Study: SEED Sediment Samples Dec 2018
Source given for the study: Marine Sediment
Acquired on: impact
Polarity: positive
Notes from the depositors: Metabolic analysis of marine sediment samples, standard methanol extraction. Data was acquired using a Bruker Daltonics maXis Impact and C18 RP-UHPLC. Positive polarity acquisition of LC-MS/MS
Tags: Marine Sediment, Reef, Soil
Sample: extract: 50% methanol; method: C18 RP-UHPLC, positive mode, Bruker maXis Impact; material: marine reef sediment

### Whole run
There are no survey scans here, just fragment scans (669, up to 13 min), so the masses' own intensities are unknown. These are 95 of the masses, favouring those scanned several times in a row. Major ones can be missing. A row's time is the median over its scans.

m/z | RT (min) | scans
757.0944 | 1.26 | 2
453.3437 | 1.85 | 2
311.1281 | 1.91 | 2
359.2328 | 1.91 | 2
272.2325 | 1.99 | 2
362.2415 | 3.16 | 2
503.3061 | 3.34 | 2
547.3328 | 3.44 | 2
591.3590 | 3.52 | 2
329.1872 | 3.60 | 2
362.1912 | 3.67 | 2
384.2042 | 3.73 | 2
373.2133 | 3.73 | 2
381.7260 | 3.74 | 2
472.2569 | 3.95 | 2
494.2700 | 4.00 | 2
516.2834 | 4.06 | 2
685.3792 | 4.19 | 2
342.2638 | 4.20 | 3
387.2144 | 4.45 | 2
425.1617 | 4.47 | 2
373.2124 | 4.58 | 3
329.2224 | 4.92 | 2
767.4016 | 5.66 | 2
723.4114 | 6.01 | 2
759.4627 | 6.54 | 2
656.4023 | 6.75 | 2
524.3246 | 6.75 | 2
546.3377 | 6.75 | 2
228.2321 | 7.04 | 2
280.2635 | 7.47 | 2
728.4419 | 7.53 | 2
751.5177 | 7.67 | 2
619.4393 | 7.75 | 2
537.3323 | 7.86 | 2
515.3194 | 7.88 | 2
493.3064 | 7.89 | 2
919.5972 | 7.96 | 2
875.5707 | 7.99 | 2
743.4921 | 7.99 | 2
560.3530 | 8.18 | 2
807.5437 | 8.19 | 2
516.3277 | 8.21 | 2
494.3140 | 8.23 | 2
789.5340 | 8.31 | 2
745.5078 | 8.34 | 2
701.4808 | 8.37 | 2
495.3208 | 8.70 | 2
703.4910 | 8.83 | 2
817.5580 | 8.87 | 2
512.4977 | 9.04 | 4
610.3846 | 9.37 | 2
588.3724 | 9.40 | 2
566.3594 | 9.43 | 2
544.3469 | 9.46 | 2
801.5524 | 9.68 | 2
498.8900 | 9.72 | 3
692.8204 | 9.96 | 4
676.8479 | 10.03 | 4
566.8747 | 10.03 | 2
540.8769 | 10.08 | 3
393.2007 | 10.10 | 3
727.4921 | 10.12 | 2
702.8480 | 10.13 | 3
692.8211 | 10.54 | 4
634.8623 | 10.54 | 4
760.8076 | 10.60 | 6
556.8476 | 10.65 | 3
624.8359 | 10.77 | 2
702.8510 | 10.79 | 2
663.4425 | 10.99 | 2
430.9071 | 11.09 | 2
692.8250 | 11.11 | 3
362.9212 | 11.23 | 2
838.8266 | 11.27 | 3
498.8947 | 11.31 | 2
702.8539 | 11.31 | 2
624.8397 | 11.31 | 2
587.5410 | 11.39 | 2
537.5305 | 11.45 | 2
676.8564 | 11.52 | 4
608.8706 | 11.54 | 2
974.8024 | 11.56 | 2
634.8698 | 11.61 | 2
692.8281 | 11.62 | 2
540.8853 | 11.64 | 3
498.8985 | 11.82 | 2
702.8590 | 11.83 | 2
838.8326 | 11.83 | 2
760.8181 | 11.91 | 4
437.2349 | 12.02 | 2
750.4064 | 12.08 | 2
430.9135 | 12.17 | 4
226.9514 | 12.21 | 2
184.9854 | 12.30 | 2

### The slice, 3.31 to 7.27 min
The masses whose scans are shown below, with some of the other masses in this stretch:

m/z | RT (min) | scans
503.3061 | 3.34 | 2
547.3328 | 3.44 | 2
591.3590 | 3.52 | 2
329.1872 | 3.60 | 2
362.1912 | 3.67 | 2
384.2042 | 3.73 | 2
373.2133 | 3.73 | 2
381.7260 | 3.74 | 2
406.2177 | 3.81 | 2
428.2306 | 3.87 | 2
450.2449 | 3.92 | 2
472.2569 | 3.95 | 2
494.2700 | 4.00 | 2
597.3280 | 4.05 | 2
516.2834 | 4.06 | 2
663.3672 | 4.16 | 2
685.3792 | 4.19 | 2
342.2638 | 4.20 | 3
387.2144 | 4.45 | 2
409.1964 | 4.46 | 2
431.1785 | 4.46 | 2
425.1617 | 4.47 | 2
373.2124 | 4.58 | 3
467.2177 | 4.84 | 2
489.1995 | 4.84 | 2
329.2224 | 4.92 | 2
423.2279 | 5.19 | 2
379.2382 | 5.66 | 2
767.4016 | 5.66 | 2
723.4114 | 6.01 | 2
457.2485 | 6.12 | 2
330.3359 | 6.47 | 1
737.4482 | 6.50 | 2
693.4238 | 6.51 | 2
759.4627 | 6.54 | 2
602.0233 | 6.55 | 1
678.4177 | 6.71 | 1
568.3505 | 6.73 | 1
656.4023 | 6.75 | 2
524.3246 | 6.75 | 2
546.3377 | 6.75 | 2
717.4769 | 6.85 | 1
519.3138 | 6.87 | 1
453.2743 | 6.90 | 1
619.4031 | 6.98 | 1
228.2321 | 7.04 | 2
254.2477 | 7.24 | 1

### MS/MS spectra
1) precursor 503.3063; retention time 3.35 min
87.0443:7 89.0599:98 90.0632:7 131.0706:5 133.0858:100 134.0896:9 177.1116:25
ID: Neutral formula C22H46O12 ([M+H]+); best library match undecaethylene glycol, SMILES OCCOCCOCCOCCOCCOCCOCCOCCOCCOCCOCCO.
Annotated peaks:
- 87.0443 C4H7O2+
- 89.0599 C4H9O2+
- 131.0706 C6H11O3+
- 133.0858 C6H13O3+
- 177.1116 C8H17O4+

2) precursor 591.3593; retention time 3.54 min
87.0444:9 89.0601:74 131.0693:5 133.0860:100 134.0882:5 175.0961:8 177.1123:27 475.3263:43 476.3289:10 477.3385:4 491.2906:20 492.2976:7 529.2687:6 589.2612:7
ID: [M+H]+ of C26H54O14. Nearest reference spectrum HO-PEG13-OH, OCCOCCOCCOCCOCCOCCOCCOCCOCCOCCOCCOCCOCCO; the fit is partial, so an isomer is as likely.
Annotated peaks:
- 87.0444 C4H7O2+
- 89.0601 C4H9O2+
- 131.0693 C6H11O3+
- 133.0860 C6H13O3+
- 175.0961 C8H15O4+
- 177.1123 C8H17O4+

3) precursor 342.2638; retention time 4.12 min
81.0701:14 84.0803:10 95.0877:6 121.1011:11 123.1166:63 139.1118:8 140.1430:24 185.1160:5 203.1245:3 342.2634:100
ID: Composition C19H36NO4+; not identified further.
Annotated peaks:
- 81.0701 C6H9+
- 84.0803 C5H10N+
- 121.1011 C9H13+
- 123.1166 C9H15+
- 139.1118 C9H15O+
- 140.1430 C9H18N+
- 342.2634 C19H36NO4+ (precursor)

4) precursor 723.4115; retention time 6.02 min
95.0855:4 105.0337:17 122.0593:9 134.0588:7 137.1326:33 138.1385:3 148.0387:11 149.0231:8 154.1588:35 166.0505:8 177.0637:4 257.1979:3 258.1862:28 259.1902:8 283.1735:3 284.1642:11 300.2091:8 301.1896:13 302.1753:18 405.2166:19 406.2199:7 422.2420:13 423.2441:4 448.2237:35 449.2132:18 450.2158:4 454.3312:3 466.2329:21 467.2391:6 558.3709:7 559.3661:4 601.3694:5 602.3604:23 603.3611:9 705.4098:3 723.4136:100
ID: Ion C43H55N4O6+, likely [M+H]+ of C43H54N4O6; structure open.
Annotated peaks:
- 95.0855 C7H11+
- 105.0337 C7H5O+
- 122.0593 C7H8NO+
- 134.0588 C6H6N4+•
- 137.1326 C10H17+
- 148.0387 C8H6NO2+
- 149.0231 C8H5O3+
- 154.1588 C10H20N+
- 166.0505 C8H8NO3+
- 284.1642 C18H22NO2+
- 300.2091 C20H28O2+•
- 301.1896 C18H25N2O2+
- 302.1753 C18H24NO3+
- 405.2166 C25H29N2O3+
- 422.2420 C25H32N3O3+
- 454.3312 C29H44NO3+
- 466.2329 C26H32N3O5+
- 559.3661 C39H47N2O+
- 723.4136 C43H55N4O6+ (precursor)

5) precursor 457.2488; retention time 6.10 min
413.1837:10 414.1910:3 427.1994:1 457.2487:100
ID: Composition C29H33N2O3+; not identified further.

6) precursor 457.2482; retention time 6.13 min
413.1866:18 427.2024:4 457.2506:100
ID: Composition C29H33N2O3+; not identified further.
Annotated peaks:
- 413.1866 C26H25N2O3+ loss of C3H8
- 427.2024 C27H27N2O3+ loss of C2H6
- 457.2506 C29H33N2O3+ (precursor)

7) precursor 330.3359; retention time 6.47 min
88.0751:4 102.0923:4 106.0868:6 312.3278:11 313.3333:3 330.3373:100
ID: Composition C20H44NO2+; not identified further.

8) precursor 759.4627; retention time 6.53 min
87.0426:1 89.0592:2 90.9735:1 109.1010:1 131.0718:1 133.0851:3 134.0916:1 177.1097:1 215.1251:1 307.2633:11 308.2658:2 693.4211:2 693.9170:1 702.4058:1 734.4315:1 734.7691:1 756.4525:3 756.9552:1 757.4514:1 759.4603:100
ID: Small ions: 109.1010 C8H13+, 89.0592 C4H9O2+.

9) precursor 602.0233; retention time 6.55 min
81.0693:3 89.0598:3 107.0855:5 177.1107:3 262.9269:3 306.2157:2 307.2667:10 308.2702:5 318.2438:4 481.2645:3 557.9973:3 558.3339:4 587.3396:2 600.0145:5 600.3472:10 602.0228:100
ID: Small ions: 107.0855 C8H11+, 89.0598 C4H9O2+, 81.0693 C6H9+.

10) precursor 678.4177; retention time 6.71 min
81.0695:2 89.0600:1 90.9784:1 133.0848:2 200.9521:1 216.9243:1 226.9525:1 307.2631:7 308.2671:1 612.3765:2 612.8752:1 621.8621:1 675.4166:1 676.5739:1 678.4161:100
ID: Small ions: 89.0600 C4H9O2+, 81.0695 C6H9+.

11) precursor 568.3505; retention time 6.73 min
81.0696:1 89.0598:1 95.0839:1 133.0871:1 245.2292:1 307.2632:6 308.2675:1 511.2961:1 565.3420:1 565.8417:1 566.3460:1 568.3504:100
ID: Small ions: 89.0598 C4H9O2+, 81.0696 C6H9+.

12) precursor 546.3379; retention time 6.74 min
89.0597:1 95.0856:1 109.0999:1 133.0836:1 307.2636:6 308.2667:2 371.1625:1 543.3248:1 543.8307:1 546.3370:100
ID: Small ions: 95.0856 C7H11+, 89.0597 C4H9O2+.

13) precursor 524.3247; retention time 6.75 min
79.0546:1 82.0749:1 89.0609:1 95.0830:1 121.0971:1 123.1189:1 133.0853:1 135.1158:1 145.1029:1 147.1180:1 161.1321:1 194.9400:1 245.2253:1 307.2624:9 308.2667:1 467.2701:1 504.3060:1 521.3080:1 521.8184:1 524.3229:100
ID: Small ions: 161.1321 C12H17+, 121.0971 C4H13N2O2+, 79.0546 C6H7+.

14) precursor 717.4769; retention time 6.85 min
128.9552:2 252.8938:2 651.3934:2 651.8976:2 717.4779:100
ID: Tentative composition C44H66N2O4P+. This scan alone may not settle the call.

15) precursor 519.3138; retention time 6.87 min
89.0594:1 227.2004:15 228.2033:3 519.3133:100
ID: Candidate ion formulas, none certain: C30H47O5S+ 0.54. The first would be C30H46O5S as [M+H]+. Small ions: 89.0594 C4H9O2+.

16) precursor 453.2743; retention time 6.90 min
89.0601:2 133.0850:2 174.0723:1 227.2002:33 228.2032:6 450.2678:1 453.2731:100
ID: Tentatively Repaglinide, CCOc1cc(CC(=O)NC(CC(C)C)c2ccccc2N2CCCCC2)ccc1C(=O)O (C27H36N2O4, [M+H]+). This scan alone may not settle the call.
Ranked candidates for C27H36N2O4 [M+H]+:
- Repaglinide, CCOc1cc(CC(=O)NC(CC(C)C)c2ccccc2N2CCCCC2)ccc1C(=O)O (56%)
- not listed (44%)
Annotated peaks:
- 227.2002 C14H27O2+
- 453.2731 C27H37N2O4+ (precursor)

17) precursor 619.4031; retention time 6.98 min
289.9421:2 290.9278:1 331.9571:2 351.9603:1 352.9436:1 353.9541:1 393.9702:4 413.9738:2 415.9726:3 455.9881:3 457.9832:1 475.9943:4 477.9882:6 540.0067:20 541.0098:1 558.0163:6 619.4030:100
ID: Tentative composition C30H60NaO11+.

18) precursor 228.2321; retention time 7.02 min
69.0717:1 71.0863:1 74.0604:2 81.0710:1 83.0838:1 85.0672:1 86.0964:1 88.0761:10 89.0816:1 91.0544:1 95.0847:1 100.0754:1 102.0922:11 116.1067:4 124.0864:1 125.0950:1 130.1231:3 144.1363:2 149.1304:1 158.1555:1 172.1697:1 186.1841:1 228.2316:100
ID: Ion C14H30NO+, likely [M+H]+ of C14H29NO; structure open.
Annotated peaks:
- 71.0863 C5H11+
- 74.0604 C3H8NO+
- 86.0964 C5H12N+
- 88.0761 C4H10NO+
- 95.0847 C7H11+
- 100.0754 C5H10NO+
- 116.1067 C6H14NO+
- 125.0950 C8H13O+
- 130.1231 C7H16NO+ loss of C7H14
- 172.1697 C10H22NO+ loss of C4H8
- 186.1841 C11H24NO+ loss of C3H6
- 228.2316 C14H30NO+ (precursor)

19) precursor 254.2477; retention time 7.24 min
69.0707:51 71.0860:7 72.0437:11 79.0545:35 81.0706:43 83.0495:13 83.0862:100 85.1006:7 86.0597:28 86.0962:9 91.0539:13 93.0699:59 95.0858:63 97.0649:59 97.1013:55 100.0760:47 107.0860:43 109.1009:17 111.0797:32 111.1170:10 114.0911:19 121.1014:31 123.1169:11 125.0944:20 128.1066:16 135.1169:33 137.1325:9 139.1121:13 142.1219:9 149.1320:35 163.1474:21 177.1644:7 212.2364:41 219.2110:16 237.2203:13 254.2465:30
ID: Ion C16H32NO+, likely [M+H]+ of C16H31NO; structure open.
Annotated peaks:
- 69.0707 C5H9+
- 71.0860 C5H11+
- 72.0437 C3H6NO+
- 79.0545 C6H7+
- 81.0706 C6H9+
- 83.0495 C5H7O+
- 83.0862 C6H11+
- 85.1006 C6H13+
- 86.0597 C4H8NO+
- 86.0962 C5H12N+
- 91.0539 C7H7+
- 93.0699 C7H9+
- 95.0858 C7H11+
- 97.0649 C6H9O+
- 97.1013 C7H13+
- 100.0760 C5H10NO+
- 107.0860 C8H11+
- 109.1009 C8H13+
- 111.0797 C7H11O+
- 111.1170 C8H15+
- 114.0911 C6H12NO+
- 121.1014 C9H13+
- 123.1169 C9H15+
- 128.1066 C7H14NO+
- 135.1169 C10H15+
- 137.1325 C10H17+
- 139.1121 C9H15O+
- 142.1219 C8H16NO+
- 177.1644 C13H21+
- 212.2364 C14H30N+ loss of C2H2O
- 219.2110 C16H27+ loss of H2O + NH3
- 237.2203 C16H29O+ loss of NH3
- 254.2465 C16H32NO+ (precursor)

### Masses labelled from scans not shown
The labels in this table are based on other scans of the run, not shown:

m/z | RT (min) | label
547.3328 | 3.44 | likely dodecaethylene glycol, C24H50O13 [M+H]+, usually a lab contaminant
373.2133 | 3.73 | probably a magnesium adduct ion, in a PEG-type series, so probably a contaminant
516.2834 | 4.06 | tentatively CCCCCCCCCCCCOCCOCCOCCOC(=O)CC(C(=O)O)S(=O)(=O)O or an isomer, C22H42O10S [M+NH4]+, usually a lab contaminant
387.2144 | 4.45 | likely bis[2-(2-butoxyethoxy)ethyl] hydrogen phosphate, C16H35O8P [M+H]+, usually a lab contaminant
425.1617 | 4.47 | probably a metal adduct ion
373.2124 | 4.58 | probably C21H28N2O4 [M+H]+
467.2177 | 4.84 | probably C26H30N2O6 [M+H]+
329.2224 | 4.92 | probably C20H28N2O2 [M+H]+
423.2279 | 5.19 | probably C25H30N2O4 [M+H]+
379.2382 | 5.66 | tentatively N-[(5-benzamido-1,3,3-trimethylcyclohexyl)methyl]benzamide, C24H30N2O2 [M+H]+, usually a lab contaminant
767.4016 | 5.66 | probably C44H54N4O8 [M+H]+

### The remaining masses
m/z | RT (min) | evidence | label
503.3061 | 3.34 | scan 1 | putatively undecaethylene glycol, C22H46O12 [M+H]+, usually a lab contaminant
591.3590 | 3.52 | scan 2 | tentatively HO-PEG13-OH or an isomer, C26H54O14 [M+H]+, usually a lab contaminant
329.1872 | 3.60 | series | probably a PEG-type polymer or detergent, one of a series 44.026 Da apart in neutral mass
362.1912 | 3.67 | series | probably a PEG-type polymer or detergent, one of a series 44.026 Da apart in neutral mass
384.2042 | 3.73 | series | probably a PEG-type polymer or detergent, one of a series 44.026 Da apart in neutral mass
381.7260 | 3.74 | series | probably a PEG-type polymer or detergent, one of a series 44.026 Da apart in neutral mass
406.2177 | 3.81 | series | probably a PEG-type polymer or detergent, one of a series 44.026 Da apart in neutral mass
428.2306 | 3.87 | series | probably a PEG-type polymer or detergent, one of a series 44.026 Da apart in neutral mass
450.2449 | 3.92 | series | probably a PEG-type polymer or detergent, one of a series 44.026 Da apart in neutral mass
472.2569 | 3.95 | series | probably a PEG-type polymer or detergent, one of a series 44.026 Da apart in neutral mass
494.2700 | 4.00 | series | probably a PEG-type polymer or detergent, one of a series 44.026 Da apart in neutral mass
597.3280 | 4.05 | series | probably a PEG-type polymer or detergent, one of a series 44.026 Da apart in neutral mass
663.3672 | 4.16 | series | probably a PEG-type polymer or detergent, one of a series 44.026 Da apart in neutral mass
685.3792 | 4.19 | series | probably a PEG-type polymer or detergent, one of a series 44.026 Da apart in neutral mass
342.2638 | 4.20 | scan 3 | C19H36NO4+
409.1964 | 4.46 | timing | probably [M+Na]+ of the molecule that gives 387.2144 (C16H35O8P), usually a lab contaminant
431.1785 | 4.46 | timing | probably [M+2Na-H]+ of the molecule that gives 387.2144 (C16H35O8P), usually a lab contaminant
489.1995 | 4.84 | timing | probably [M+Na]+ of the molecule that gives 467.2177 (C26H30N2O6)
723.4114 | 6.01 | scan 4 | probably C43H54N4O6 [M+H]+
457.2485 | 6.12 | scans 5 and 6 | probably C29H33N2O3+
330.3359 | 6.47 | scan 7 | probably C20H44NO2+
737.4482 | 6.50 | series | probably a PEG-type polymer or detergent, one of a series 44.026 Da apart in neutral mass
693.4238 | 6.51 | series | probably a PEG-type polymer or detergent, one of a series 44.026 Da apart in neutral mass
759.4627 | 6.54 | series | probably a PEG-type polymer or detergent, one of a series 44.026 Da apart in neutral mass
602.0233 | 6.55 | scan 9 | unlabelled
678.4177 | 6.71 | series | probably a PEG-type polymer or detergent, one of a series 44.026 Da apart in neutral mass
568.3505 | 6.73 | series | probably a PEG-type polymer or detergent, one of a series 44.026 Da apart in neutral mass
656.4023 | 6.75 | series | probably a PEG-type polymer or detergent, one of a series 44.026 Da apart in neutral mass
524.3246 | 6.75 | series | probably a PEG-type polymer or detergent, one of a series 44.026 Da apart in neutral mass
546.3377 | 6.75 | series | probably a PEG-type polymer or detergent, one of a series 44.026 Da apart in neutral mass
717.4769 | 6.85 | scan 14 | tentatively C44H66N2O4P+
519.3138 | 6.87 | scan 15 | unlabelled
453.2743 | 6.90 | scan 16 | tentatively Repaglinide, C27H36N2O4 [M+H]+
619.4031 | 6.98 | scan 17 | tentatively C30H60NaO11+
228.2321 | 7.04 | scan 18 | probably C14H29NO [M+H]+
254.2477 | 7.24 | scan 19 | probably C16H31NO [M+H]+

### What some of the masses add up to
- At 4.45 min, 3 masses probably come from one molecule, likely bis[2-(2-butoxyethoxy)ethyl] hydrogen phosphate (C16H35O8P), usually a lab contaminant: 387.2144 [M+H]+, 409.1964 [M+Na]+ and 431.1785 [M+2Na-H]+.
- At 4.84 min, 2 masses probably come from one molecule, C26H30N2O6: 467.2177 [M+H]+ and 489.1995 [M+Na]+.